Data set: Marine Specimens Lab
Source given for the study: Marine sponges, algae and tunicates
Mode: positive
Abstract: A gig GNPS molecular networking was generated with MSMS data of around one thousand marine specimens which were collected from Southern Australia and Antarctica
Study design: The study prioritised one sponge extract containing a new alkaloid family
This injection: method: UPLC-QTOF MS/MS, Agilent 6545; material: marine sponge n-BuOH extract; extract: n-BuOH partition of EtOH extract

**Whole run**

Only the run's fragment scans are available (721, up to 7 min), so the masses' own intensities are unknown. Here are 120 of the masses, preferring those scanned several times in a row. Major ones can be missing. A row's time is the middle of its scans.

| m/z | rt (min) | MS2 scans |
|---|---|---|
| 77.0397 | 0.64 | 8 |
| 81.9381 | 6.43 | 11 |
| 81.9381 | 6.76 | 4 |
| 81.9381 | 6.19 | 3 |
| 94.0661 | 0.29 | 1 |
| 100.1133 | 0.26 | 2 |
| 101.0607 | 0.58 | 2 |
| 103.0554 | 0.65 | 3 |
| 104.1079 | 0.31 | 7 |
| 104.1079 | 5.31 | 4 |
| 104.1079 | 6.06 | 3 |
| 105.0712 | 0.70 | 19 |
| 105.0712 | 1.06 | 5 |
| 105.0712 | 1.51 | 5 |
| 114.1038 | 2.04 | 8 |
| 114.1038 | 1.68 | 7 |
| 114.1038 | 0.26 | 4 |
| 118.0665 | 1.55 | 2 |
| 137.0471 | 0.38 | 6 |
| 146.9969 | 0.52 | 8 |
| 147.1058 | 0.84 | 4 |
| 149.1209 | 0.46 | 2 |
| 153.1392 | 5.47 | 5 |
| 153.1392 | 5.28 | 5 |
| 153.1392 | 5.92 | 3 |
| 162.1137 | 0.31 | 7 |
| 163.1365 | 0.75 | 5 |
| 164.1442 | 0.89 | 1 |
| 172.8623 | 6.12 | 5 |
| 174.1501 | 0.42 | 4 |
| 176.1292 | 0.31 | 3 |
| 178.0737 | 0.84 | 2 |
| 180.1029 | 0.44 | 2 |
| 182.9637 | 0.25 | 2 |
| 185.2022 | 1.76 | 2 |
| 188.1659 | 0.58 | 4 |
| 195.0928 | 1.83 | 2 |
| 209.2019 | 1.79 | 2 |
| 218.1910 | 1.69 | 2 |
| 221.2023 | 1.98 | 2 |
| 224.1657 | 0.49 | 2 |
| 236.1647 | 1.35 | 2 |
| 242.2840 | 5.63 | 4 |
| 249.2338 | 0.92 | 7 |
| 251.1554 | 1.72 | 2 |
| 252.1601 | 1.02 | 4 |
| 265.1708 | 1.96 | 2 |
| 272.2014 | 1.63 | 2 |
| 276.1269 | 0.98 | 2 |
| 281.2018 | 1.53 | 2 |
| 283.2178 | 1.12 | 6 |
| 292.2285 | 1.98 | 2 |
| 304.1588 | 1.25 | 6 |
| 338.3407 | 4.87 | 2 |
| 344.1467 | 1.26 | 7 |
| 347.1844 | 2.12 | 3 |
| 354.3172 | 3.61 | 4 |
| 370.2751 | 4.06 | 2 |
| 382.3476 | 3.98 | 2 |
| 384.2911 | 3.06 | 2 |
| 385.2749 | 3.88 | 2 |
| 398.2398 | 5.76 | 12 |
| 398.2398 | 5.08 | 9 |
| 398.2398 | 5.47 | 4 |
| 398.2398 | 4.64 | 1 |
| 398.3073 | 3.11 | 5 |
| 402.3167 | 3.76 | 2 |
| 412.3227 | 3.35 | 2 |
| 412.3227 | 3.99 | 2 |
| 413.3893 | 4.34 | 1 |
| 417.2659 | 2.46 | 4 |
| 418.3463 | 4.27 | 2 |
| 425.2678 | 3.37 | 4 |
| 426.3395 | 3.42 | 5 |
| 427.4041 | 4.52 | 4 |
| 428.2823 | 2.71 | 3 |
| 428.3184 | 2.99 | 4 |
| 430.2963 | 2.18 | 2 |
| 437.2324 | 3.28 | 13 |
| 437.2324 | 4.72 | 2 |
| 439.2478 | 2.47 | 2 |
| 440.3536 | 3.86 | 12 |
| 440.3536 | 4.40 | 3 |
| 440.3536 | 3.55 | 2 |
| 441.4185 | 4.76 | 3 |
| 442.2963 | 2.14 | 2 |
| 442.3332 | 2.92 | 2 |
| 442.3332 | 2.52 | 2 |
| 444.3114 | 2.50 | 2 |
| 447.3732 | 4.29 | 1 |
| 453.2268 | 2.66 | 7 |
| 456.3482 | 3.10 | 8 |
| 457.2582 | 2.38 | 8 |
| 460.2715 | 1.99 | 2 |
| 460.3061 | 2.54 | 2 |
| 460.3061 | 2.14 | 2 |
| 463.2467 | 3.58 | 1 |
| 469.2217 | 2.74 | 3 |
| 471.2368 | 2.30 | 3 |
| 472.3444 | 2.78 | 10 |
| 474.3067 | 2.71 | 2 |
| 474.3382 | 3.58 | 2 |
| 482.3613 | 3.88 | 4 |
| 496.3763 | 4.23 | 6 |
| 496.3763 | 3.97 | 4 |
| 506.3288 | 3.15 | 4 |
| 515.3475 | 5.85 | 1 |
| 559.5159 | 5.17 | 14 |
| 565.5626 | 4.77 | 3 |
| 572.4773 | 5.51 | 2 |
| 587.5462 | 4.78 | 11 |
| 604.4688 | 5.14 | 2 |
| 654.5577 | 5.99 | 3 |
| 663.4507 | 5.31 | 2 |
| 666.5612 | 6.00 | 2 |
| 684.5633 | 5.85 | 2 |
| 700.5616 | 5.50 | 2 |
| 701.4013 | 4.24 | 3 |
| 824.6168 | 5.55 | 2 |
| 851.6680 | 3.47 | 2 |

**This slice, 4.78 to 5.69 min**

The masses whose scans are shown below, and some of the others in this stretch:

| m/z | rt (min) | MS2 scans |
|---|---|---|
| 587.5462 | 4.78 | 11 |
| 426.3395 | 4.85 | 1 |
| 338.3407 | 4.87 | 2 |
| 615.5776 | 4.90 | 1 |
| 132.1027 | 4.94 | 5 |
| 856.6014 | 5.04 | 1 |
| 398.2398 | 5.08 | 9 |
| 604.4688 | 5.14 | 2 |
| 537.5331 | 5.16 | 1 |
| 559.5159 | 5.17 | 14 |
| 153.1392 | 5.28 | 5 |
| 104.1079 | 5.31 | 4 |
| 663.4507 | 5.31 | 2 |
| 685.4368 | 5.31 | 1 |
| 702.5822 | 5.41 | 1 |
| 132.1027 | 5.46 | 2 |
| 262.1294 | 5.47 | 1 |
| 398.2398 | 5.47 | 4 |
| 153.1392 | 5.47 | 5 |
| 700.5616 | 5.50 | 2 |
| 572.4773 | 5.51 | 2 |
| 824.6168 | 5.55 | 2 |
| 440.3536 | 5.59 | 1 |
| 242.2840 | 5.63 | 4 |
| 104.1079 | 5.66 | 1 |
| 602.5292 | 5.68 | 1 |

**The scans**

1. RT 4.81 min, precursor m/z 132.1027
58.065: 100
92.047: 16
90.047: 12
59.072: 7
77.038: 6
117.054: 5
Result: Tentative composition C6H14NO2+. This scan alone may not settle the call.
Peak assignments:
58.065: C3H8N+ loss of C3H6O2

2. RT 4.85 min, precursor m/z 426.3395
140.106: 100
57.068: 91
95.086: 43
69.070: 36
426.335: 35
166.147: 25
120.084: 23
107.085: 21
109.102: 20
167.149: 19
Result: By mass alone: 109.102 C8H13+, 95.086 C7H11+, 69.070 C5H9+. No formula scored well. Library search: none.

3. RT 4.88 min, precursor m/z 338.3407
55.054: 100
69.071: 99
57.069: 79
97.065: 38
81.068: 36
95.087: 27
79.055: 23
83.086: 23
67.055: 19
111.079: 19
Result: C22H44NO+; most likely C22H43NO as [M+H]+. No structure assigned. Likely class: Fatty Acyls.
Peak assignments:
55.054: C4H7+
57.069: C4H9+
67.055: C5H7+
69.071: C5H9+
79.055: C6H7+
81.068: C6H9+
83.086: C6H11+
97.065: C6H9O+
111.079: C7H11O+

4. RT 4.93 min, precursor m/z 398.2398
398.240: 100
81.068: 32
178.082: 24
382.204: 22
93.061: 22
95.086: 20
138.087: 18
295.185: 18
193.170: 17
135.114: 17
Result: By mass alone: 95.086 C7H11+. No formula scored well. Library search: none.

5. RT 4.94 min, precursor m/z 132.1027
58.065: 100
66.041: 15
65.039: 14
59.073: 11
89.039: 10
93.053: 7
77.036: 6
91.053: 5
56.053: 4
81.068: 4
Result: Composition C6H14NO2+; not identified further.
Peak assignments:
58.065: C3H8N+ loss of C3H6O2
65.039: C5H5+
Structure candidates, most likely first:
Alanine betaine, CC(C(=O)[O-])[N+](C)(C)C as [M+H]+: 0.14
(2-methoxy-2-oxoethyl)-trimethylazanium, COC(=O)C[N+](C)(C)C as [M]+: 0.06
Beta-alanine betaine, C[N+](C)(C)CCC(=O)[O-] as [M+H]+: 0.05
(3-hydroxy-2-oxopropyl)-trimethylazanium, C[N+](C)(C)CC(=O)CO as [M]+: 0.03
none of these: 0.72

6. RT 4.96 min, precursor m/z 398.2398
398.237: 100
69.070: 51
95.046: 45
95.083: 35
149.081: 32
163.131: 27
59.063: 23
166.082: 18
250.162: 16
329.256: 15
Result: By mass alone: 69.070 C5H9+. No formula scored well. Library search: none.

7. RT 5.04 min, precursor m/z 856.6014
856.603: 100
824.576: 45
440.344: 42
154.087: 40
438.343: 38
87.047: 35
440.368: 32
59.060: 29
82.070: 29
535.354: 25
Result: Precursor loses CH4O to 824.576. By mass alone: 154.087 C8H12NO2+, 59.060 C2H7N2+. No formula scored well. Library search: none.

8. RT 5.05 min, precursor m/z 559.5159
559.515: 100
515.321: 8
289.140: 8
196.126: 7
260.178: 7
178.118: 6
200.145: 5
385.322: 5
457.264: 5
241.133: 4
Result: Composition C34H68N2NaO2+; not identified further. This ion alone may not settle the call.

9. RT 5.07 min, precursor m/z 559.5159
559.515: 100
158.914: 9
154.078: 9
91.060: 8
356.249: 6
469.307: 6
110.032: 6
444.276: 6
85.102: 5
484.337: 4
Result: Composition C34H68N2NaO2+; not identified further. This ion alone may not settle the call.

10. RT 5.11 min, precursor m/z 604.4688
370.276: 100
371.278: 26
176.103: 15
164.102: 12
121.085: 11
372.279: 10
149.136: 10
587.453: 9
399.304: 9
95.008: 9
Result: By mass alone: 121.085 C5H13O3+. Ranked ion formulas (unconfirmed): C35H62N3O5+ 0.11. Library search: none.

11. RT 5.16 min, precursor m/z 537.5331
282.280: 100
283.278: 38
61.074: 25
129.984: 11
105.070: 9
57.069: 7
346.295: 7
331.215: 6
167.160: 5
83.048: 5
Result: Tentatively N-[2-(hexadecanoylamino)ethyl]hexadecanamide, CCCCCCCCCCCCCCCC(=O)NCCNC(=O)CCCCCCCCCCCCCCC or a related isomer (C34H68N2O2, [M+H]+). This scan alone may not settle the call.
Peak assignments:
57.069: C4H9+
83.048: C5H7O+
105.070: C8H9+
282.280: C18H36NO+

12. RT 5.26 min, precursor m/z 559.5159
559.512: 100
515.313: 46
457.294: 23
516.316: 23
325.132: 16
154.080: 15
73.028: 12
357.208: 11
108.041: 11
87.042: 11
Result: Comes out with scan 11, and the two masses fit one molecule, C34H68N2O2, as [M+H]+ there and [M+Na]+ here. The ion is then C34H68N2NaO2+.

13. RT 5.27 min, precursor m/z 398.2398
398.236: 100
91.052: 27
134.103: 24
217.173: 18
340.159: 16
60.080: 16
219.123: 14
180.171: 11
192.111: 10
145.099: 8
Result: By mass alone: 60.080 C3H10N+. No formula scored well. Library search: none.

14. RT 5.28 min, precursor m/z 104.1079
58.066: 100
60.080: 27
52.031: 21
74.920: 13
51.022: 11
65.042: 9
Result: Composition C5H14NO+; not identified further. Likely class: Organonitrogen compounds.
Peak assignments:
58.066: C3H8N+ loss of C2H6O
60.080: C3H10N+ loss of C2H4O

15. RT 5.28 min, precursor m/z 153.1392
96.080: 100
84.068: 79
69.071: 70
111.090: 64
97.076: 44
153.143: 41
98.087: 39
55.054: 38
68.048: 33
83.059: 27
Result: Composition C9H17N2+; not identified further.
Peak assignments:
55.054: C4H7+ loss of C5H10N2
68.048: C4H6N+ loss of C5H11N
69.071: C5H9+ loss of C4H8N2
83.059: C4H7N2+ loss of C5H10
96.080: C6H10N+ loss of C3H7N
97.076: C5H9N2+ loss of C4H8
111.090: C6H11N2+ loss of C3H6

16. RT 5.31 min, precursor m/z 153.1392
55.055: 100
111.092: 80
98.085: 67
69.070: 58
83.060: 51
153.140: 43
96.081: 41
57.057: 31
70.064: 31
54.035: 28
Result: Composition C9H17N2+; not identified further. Likely class: Azepanes.
Peak assignments:
54.035: C3H4N+ loss of C6H13N
55.055: C4H7+ loss of C5H10N2
69.070: C5H9+ loss of C4H8N2
70.064: C4H8N+ loss of C5H9N
83.060: C4H7N2+ loss of C5H10
96.081: C6H10N+ loss of C3H7N
111.092: C6H11N2+ loss of C3H6

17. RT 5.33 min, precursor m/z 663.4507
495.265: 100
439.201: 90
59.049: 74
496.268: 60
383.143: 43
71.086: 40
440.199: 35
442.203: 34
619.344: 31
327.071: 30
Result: Composition C42H64O4P+; not identified further. Much of the strong signal is not assigned to this ion.

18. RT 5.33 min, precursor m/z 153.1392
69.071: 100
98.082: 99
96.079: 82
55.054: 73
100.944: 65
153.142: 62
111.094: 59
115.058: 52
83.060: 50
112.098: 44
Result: Precursor loses C3H6 to 111.094. By mass alone: 69.071 C5H9+, 55.054 C4H7+. No formula scored well. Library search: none.

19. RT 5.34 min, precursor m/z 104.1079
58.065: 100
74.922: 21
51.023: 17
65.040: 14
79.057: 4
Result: Precursor loses C2H6O to 58.065. By mass alone: 58.065 C3H8N+. No formula scored well. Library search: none.

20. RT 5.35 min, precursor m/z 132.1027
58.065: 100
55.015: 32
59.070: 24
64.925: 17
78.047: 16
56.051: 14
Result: Composition C6H14NO2+; not identified further.
Peak assignments:
56.051: C3H6N+ loss of C3H8O2
58.065: C3H8N+ loss of C3H6O2

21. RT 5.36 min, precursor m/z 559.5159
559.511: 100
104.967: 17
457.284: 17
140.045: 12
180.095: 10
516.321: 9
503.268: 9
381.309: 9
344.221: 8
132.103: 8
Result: Appears at about the same time as scan 11, and the two masses fit one molecule, C34H68N2O2, as [M+H]+ there and [M+Na]+ here. So this ion is probably C34H68N2NaO2+.

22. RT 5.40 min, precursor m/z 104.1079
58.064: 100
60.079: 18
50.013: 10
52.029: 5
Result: Composition C5H14NO+; not identified further. Likely class: Organonitrogen compounds.
Peak assignments:
58.064: C3H8N+ loss of C2H6O

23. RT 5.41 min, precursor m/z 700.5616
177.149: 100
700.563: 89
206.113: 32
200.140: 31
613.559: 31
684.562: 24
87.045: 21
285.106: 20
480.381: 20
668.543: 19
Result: Ranked ion formulas (unconfirmed): C40H79NO6P+ 0.54. Top candidate: [M+H]+ of C40H78NO6P. If C40H79NO6P+: assigned ions: 668.543 C39H75NO5P+, 480.381 C25H55NO5P+, 177.149 C9H21O3+, 87.045 C4H7O2+. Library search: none.

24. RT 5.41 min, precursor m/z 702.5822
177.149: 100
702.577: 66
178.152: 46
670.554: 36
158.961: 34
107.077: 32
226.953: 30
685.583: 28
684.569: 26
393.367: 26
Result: Precursor loses H2O to 684.569, CH4O to 670.554. No formula scored well. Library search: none.

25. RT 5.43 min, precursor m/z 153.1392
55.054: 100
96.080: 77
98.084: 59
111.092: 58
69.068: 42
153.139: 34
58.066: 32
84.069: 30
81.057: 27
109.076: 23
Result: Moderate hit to 1,8-Diazabicyclo[5.4.0]undec-7-ene, C12=NCCCN1CCCCC2; C9H16N2 as [M+H]+. The formula is firmer than the structure.
Peak assignments:
55.054: C4H7+ loss of C5H10N2
96.080: C6H10N+ loss of C3H7N
109.076: C6H9N2+ loss of C3H8
111.092: C6H11N2+ loss of C3H6
153.139: C9H17N2+ (precursor)

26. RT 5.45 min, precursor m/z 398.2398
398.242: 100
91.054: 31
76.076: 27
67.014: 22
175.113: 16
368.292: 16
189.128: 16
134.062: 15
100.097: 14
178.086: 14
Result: By mass alone: 76.076 C3H10NO+. No formula scored well. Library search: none.

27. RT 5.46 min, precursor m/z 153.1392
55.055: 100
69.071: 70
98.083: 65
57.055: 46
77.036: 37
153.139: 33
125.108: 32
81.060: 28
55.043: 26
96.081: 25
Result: Composition C9H17N2+; not identified further.
Peak assignments:
55.055: C4H7+ loss of C5H10N2
69.071: C5H9+ loss of C4H8N2
96.081: C6H10N+ loss of C3H7N
125.108: C7H13N2+ loss of C2H4
153.139: C9H17N2+ (precursor)

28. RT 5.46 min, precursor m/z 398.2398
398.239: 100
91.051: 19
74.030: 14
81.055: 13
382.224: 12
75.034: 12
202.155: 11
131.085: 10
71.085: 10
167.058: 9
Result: Tentative composition C23H32N3O3+. This scan alone may not settle the call.
Peak assignments:
71.085: C5H11+
91.051: C2H7N2O2+
131.085: C10H11+
202.155: C9H20N3O2+ loss of C14H12O
398.239: C23H32N3O3+ (precursor)

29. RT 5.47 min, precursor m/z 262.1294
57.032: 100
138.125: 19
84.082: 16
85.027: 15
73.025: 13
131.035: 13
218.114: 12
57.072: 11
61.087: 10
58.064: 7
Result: By mass alone: 58.064 C3H8N+, 57.032 C3H5O+. Ranked ion formulas (unconfirmed): C11H20NO6+ 0.22. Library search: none.

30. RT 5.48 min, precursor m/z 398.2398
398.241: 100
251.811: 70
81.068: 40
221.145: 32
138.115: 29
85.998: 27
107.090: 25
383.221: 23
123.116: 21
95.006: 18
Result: Tentative composition C23H32N3O3+. This scan alone may not settle the call.

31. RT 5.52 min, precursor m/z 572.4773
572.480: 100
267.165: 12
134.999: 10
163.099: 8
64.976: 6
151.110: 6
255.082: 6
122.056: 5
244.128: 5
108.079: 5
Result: No formula scored well. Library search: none.

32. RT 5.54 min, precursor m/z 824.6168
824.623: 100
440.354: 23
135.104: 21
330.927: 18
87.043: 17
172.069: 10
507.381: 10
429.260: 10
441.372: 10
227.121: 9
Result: By mass alone: 87.043 C4H7O2+. No formula scored well. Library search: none.

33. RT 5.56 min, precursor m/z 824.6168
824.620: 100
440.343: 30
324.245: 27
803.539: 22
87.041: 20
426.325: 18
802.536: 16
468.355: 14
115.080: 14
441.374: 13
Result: No formula scored well. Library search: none.

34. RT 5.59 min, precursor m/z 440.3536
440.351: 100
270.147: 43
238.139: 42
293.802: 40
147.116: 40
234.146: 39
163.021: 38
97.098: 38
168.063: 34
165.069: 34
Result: No formula scored well. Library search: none.

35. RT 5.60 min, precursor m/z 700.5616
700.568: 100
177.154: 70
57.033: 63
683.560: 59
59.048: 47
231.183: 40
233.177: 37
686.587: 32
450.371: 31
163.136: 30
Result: By mass alone: 59.048 C3H7O+, 57.033 C3H5O+. No formula scored well. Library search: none.

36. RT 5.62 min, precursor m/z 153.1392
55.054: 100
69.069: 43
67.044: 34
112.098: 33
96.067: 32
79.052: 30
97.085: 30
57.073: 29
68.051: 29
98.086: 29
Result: Tentative composition C9H17N2+. Much of the strong signal is not assigned to this ion.

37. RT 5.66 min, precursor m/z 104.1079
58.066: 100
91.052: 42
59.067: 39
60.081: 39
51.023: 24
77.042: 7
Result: Composition C5H14NO+; not identified further. Likely class: Organonitrogen compounds.
Peak assignments:
58.066: C3H8N+ loss of C2H6O
60.081: C3H10N+ loss of C2H4O

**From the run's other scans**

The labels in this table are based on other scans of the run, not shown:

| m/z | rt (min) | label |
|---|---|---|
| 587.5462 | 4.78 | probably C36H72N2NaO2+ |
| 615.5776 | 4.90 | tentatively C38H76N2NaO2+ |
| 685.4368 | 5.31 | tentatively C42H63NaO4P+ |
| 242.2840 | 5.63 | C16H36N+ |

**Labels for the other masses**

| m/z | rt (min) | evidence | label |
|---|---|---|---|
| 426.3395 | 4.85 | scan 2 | unknown |
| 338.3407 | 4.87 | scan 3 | probably C22H43NO [M+H]+ |
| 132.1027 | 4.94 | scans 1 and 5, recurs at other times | tentatively C6H14NO2+ (perhaps background, or a peak's tail) |
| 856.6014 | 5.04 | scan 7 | unknown |
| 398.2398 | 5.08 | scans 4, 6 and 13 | unknown |
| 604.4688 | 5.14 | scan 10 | unknown |
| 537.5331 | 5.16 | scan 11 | tentatively N-[2-(hexadecanoylamino)ethyl]hexadecanamide or an isomer, C34H68N2O2 [M+H]+, usually a lab contaminant |
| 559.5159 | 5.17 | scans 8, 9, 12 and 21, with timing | probably [M+Na]+ of the molecule that gives 537.5331 (tentatively N-[2-(hexadecanoylamino)ethyl]hexadecanamide or an isomer), usually a lab contaminant |
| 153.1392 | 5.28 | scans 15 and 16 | C9H17N2+ |
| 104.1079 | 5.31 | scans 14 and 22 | C5H14NO+ |
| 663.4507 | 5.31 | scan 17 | probably C42H64O4P+ (the spectrum may be mixed) |
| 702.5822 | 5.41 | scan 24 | unknown |
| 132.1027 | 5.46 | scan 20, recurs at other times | C6H14NO2+ (perhaps background, or a peak's tail) |
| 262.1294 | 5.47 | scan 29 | unknown |
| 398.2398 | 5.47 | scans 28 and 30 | tentatively C23H32N3O3+ |
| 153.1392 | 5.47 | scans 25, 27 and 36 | tentatively 1,8-Diazabicyclo[5.4.0]undec-7-ene or an isomer, C9H16N2 [M+H]+, usually a lab contaminant |
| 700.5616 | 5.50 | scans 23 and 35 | unknown |
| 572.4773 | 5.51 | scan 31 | unknown |
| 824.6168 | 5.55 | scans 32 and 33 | unknown |
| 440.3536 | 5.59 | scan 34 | unknown |
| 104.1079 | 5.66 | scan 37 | C5H14NO+ |
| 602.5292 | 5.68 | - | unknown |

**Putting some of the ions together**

- At 5.16 min, 2 masses probably come from one molecule, tentatively N-[2-(hexadecanoylamino)ethyl]hexadecanamide or an isomer (C34H68N2O2), usually a lab contaminant: 537.5331 [M+H]+ and 559.5159 [M+Na]+.